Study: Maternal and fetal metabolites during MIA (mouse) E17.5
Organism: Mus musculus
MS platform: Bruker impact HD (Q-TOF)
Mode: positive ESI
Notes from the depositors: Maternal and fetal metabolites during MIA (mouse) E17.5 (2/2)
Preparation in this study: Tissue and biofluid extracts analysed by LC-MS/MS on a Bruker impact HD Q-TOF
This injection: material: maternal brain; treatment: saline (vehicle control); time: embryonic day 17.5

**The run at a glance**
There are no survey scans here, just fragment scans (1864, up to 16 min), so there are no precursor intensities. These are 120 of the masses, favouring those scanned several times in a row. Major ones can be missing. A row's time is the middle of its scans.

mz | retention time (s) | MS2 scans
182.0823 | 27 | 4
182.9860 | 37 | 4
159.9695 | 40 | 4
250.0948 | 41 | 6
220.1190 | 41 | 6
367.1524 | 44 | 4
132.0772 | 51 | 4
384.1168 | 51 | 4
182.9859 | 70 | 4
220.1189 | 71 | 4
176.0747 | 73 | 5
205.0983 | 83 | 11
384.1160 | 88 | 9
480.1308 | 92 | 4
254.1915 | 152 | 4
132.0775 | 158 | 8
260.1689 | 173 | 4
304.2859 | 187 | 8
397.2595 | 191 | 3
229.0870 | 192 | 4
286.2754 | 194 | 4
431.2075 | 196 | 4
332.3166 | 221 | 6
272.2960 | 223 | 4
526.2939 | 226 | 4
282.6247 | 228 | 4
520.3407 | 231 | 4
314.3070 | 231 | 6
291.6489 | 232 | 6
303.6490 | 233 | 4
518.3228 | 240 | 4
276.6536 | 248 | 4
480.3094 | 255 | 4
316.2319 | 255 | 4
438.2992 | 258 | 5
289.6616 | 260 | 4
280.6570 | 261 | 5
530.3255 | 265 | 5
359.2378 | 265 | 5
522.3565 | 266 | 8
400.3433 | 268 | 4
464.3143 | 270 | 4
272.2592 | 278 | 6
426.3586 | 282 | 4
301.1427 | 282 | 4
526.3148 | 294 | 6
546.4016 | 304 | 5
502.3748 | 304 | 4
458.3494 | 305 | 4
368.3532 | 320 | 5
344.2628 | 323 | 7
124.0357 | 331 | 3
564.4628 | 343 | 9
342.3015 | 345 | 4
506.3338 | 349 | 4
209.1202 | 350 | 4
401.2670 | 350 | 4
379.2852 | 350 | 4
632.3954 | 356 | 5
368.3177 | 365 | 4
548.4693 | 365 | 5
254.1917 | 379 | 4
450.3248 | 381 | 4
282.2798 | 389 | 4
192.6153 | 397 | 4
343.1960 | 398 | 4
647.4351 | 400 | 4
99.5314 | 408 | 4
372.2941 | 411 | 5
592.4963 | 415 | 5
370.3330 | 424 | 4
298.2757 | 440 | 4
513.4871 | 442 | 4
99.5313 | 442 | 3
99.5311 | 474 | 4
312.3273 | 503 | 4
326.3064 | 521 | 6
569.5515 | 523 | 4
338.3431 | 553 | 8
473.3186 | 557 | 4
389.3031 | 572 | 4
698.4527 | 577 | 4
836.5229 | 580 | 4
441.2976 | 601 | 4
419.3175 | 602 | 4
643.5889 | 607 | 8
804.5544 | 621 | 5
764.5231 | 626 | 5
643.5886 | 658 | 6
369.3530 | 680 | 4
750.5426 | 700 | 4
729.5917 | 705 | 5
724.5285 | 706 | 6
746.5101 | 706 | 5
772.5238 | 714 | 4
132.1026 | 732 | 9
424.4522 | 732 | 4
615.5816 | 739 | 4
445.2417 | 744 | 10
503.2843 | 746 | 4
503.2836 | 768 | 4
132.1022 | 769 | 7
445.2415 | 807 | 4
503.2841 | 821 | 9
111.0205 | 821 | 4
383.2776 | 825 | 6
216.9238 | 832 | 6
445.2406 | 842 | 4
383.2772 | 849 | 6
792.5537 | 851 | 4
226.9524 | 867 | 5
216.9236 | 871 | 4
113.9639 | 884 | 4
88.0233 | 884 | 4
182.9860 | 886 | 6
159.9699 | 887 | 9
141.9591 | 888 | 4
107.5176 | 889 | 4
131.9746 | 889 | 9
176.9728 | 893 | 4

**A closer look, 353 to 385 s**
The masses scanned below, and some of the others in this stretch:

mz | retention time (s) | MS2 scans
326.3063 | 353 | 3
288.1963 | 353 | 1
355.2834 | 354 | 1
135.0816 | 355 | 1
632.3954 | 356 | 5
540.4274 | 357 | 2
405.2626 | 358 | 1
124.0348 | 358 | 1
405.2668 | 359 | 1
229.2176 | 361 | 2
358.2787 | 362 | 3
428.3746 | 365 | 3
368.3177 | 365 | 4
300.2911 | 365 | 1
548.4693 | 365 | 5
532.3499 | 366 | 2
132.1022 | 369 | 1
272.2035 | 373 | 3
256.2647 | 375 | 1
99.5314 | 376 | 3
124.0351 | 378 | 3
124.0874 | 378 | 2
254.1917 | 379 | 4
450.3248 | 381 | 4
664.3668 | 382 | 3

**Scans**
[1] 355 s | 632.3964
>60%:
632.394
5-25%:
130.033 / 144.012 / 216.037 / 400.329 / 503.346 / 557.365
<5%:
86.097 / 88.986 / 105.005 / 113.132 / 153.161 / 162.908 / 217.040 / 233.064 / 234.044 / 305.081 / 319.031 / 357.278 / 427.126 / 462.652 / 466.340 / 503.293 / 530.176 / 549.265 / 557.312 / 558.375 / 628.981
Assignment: Ion C31H58N3O8S+, likely [M+H]+ of C31H57N3O8S; structure open. Likely class: Carboxylic acids and derivatives. A better scan would help confirm this.
Peaks: 86.097 C5H12N+ | 113.132 C8H17+ | 130.033 C5H8NOS+ | 144.012 C5H6NO2S+ | 216.037 C11H8N2OS+• | 233.064 C13H13O2S+ | 234.044 C8H12NO5S+ | 357.278 C24H37O2+ | 466.340 C23H48NO8+ | 557.312 C29H49O8S+ (C2H9N3 lost) | 557.365 C29H53N2O6S+ (C2H5NO2 lost) | 558.375 C28H52N3O8+ (C3H6S lost) | 632.394 precursor
Candidates for C31H57N3O8S [M+H]+, with the chance of each: CCCCCCCCCCCCCCCCCCOC(=O)CCSCC(NC(=O)CCC(N)C(=O)O)C(=O)NCC(=O)O (in silico), p=18% | none of these, p=82%

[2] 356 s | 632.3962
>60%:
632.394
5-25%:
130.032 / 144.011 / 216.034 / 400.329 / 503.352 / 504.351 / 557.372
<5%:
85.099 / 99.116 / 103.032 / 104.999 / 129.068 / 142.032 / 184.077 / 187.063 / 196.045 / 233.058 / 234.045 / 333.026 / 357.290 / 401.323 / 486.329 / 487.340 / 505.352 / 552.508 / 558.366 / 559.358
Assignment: Ion C31H58N3O8S+, likely [M+H]+ of C31H57N3O8S; structure open. Likely class: Carboxylic acids and derivatives. A better scan would help confirm this.
Peaks: 99.116 C7H15+ | 103.032 C3H7N2S+ | 130.032 C5H8NOS+ | 142.032 C6H8NOS+ | 144.011 C5H6NO2S+ | 184.077 C12H10NO+ | 187.063 C11H9NO2+• | 196.045 C5H10NO7+ | 234.045 C8H12NO5S+ | 357.290 C23H37N2O+ | 487.340 C25H47N2O7+ | 503.352 C26H51N2O5S+ | 632.394 precursor
Candidates for C31H57N3O8S [M+H]+, with the chance of each: CCCCCCCCCCCCCCCCCCOC(=O)CCSCC(NC(=O)CCC(N)C(=O)O)C(=O)NCC(=O)O (in silico), p=18% | none of these, p=82%

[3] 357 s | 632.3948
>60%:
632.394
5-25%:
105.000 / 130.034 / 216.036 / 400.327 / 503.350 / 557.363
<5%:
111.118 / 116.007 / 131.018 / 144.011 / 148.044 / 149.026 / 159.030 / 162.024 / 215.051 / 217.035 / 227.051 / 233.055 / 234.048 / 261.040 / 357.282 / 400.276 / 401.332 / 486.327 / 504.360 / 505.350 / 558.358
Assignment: Ion C31H58N3O8S+, likely [M+H]+ of C31H57N3O8S; structure open. Likely class: Carboxylic acids and derivatives.
Peaks: 105.000 C3H5O2S+ | 144.011 C5H6NO2S+ | 148.044 C5H10NO2S+ | 215.051 C4H11N2O8+ | 216.036 C11H8N2OS+• | 217.035 C8H9O7+ | 227.051 C5H11N2O8+ | 233.055 C11H9N2O4+ | 234.048 C7H10N2O7+• | 357.282 C21H41O2S+ | 400.327 C23H46NO2S+ | 486.327 C26H48NO5S+ | 505.350 C25H49N2O8+ | 557.363 C29H53N2O6S+ (C2H5NO2 lost) | 558.358 C28H52N3O6S+ (C3H6O2 lost) | 632.394 precursor
Candidates for C31H57N3O8S [M+H]+, with the chance of each: CCCCCCCCCCCCCCCCCCOC(=O)CCSCC(NC(=O)CCC(N)C(=O)O)C(=O)NCC(=O)O (in silico), p=22% | none of these, p=78%

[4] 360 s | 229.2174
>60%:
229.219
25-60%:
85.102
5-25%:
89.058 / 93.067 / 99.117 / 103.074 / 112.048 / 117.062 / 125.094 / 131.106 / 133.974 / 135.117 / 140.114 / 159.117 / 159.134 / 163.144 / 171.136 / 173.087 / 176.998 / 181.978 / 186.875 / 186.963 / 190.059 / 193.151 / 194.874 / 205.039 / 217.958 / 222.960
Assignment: Small ions: 99.117 C7H15+, 85.102 C6H13+. Formula: undetermined. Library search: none.

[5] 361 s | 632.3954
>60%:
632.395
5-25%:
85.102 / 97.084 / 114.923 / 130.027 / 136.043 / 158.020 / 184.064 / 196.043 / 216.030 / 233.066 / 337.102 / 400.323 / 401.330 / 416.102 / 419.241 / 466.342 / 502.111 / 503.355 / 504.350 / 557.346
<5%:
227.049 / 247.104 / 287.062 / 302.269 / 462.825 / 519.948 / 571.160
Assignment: Ion C31H58N3O8S+, likely [M+H]+ of C31H57N3O8S; structure open. Likely class: Carboxylic acids and derivatives. A better scan would help confirm this.
Peaks: 85.102 C6H13+ | 136.043 C4H10NO2S+ | 158.020 C4H4N3O4+ | 184.064 C5H14NO4S+ | 196.043 C9H10NO2S+ | 233.066 C9H13O7+ | 247.104 C14H17NOS+• | 302.269 C17H36NO3+ | 400.323 C26H42NO2+ | 401.330 C26H43NO2+• | 419.241 C19H35N2O8+ | 466.342 C29H44N3O2+ | 504.350 C30H50NO3S+ | 632.395 precursor
Candidates for C31H57N3O8S [M+H]+, with the chance of each: CCCCCCCCCCCCCCCCCCOC(=O)CCSCC(NC(=O)CCC(N)C(=O)O)C(=O)NCC(=O)O (in silico), p=18% | none of these, p=82%

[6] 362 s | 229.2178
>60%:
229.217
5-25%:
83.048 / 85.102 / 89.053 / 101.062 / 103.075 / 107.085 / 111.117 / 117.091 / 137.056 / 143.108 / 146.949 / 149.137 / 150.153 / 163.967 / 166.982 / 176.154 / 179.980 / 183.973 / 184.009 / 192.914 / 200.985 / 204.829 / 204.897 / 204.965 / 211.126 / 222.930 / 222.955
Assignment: Tentative composition C14H29O2+. A better scan would help confirm this.

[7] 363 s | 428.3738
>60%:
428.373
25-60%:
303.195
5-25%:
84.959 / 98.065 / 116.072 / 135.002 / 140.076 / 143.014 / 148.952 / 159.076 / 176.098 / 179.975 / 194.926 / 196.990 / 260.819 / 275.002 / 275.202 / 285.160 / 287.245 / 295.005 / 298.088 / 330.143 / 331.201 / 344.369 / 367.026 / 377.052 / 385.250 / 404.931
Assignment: Tentative composition C25H50NO4+.

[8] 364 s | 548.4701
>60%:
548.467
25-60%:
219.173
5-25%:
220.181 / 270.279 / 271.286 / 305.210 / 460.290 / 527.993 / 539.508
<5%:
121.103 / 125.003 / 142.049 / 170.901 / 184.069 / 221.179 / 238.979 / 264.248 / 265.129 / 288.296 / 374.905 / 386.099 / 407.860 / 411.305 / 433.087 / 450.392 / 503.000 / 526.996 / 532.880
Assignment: Small ions: 142.049 C6H8NO3+. Formula: undetermined. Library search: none.

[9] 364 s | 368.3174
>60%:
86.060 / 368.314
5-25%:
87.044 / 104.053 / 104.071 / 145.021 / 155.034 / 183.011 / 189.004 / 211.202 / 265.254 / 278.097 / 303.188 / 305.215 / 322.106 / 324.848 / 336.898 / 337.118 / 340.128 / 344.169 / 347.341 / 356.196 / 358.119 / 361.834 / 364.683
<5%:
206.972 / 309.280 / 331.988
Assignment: Ion C22H42NO3+, likely [M+H]+ of C22H41NO3; structure open.
Peaks: 86.060 C4H8NO+ | 87.044 C4H7O2+ | 104.071 C4H10NO2+ | 265.254 C18H33O+ | 309.280 C20H37O2+ (C2H5NO lost) | 368.314 precursor

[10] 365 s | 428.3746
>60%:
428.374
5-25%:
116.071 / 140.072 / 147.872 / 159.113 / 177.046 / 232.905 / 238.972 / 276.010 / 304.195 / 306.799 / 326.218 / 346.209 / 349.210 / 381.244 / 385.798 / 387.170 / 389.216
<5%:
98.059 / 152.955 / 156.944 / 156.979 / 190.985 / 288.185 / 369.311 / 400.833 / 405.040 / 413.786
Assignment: The ion is C25H50NO4+.

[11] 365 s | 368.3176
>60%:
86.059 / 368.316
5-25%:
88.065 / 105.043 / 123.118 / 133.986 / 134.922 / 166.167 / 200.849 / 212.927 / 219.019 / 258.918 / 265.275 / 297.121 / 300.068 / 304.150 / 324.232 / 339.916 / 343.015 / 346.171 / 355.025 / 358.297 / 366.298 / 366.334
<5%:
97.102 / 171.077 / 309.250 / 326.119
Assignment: Ion C22H42NO3+, likely [M+H]+ of C22H41NO3; structure open.
Peaks: 86.059 C4H8NO+ | 97.102 C7H13+ | 123.118 C9H15+ | 368.316 precursor

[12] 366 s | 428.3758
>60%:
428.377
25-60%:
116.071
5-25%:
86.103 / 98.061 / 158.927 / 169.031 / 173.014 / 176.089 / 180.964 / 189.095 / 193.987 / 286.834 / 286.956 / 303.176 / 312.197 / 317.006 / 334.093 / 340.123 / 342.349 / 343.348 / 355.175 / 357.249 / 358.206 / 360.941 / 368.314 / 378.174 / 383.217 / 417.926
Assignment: Small ions: 116.071 C5H10NO2+, 98.061 C5H8NO+. Formula: undetermined. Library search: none.

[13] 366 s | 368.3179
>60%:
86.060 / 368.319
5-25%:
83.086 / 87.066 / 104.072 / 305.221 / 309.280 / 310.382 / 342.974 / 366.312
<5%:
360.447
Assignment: Small ions: 86.060 C4H8NO+, 83.086 C6H11+. Candidate ion formulas, none certain: C22H42NO3+, score 0.25. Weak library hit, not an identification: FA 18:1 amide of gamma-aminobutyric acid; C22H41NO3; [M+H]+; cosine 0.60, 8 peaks.

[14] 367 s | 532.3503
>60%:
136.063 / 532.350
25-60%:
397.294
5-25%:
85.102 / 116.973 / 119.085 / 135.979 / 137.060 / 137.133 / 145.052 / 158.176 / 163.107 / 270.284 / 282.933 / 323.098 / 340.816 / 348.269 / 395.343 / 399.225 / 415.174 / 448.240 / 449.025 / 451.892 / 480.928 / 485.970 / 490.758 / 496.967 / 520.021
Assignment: Small ions: 137.133 C10H17+, 85.102 C6H13+. Formula: undetermined. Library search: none.

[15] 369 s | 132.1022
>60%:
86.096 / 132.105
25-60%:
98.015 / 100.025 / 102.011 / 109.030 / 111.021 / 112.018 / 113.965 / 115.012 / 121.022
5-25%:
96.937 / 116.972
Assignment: Mass differences fit CH2O2 to 86.096. Small ions: 86.096 C5H12N+. Formula: undetermined. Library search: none.

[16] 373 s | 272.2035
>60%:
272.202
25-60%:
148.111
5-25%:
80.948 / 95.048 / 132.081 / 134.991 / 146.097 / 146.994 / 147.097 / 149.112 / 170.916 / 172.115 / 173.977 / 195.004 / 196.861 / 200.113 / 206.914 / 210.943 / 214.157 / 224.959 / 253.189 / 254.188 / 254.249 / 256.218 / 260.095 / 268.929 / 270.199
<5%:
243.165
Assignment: Small ions: 146.097 C10H12N+. Formula: undetermined. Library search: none.

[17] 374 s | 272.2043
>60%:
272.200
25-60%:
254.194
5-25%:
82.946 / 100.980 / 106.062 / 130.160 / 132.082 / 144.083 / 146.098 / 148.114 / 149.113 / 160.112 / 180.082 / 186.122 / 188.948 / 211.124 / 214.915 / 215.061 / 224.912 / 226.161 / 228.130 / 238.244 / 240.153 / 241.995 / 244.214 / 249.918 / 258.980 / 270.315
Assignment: Mass differences fit H2O to 254.194, C2H6O to 226.161. Formula: undetermined. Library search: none.

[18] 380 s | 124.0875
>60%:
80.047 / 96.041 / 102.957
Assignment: Tentative composition C6H10N3+.

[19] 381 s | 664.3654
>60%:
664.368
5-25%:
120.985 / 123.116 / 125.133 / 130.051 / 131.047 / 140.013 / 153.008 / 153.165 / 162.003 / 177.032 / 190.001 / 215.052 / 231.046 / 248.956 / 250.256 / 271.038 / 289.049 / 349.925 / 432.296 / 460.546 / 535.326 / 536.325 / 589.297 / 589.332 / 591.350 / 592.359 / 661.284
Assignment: Mass differences fit C2H5NO2 to 589.332. Small ions: 153.165 C11H21+, 130.051 C5H8NO3+, 125.133 C9H17+. Formula: undetermined. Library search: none.

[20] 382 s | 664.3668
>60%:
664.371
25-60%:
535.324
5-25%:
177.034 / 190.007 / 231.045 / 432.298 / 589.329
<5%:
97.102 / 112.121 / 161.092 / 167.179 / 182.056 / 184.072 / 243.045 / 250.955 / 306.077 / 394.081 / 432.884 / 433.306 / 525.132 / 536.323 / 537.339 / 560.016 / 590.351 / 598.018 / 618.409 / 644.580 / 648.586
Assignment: Mass differences fit C5H7NO3 to 535.324. Small ions: 167.179 C12H23+, 161.092 C6H13N2O3+, 97.102 C7H13+. Formula: undetermined. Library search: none.

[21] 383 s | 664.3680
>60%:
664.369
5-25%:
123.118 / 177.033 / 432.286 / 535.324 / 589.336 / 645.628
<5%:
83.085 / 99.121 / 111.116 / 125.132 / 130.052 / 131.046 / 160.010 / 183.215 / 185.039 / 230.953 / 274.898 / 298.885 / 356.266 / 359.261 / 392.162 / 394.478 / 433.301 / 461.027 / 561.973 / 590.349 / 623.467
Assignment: Mass differences fit C2H5NO2 to 589.336, C5H7NO3 to 535.324. Small ions: 125.132 C9H17+. Formula: undetermined. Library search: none.

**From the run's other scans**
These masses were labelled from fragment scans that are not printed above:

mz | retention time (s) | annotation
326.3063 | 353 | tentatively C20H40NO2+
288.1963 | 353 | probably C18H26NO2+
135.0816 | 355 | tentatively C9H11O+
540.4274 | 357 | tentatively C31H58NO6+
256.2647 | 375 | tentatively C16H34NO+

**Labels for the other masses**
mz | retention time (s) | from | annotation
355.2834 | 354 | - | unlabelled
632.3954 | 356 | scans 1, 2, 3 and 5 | probably C31H57N3O8S [M+H]+
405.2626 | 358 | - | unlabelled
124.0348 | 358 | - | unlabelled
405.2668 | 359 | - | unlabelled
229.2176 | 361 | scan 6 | tentatively C14H29O2+
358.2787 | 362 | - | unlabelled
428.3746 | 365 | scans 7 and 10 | tentatively C25H50NO4+
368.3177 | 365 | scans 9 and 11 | probably C22H41NO3 [M+H]+
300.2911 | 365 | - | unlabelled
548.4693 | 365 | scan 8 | unlabelled
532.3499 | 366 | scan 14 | unlabelled
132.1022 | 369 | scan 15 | unlabelled
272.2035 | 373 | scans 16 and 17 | unlabelled
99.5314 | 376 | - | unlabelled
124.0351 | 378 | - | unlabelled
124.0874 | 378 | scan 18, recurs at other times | tentatively C6H10N3+ (perhaps background, or a peak's tail)
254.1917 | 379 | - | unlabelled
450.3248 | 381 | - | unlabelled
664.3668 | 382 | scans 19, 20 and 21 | unlabelled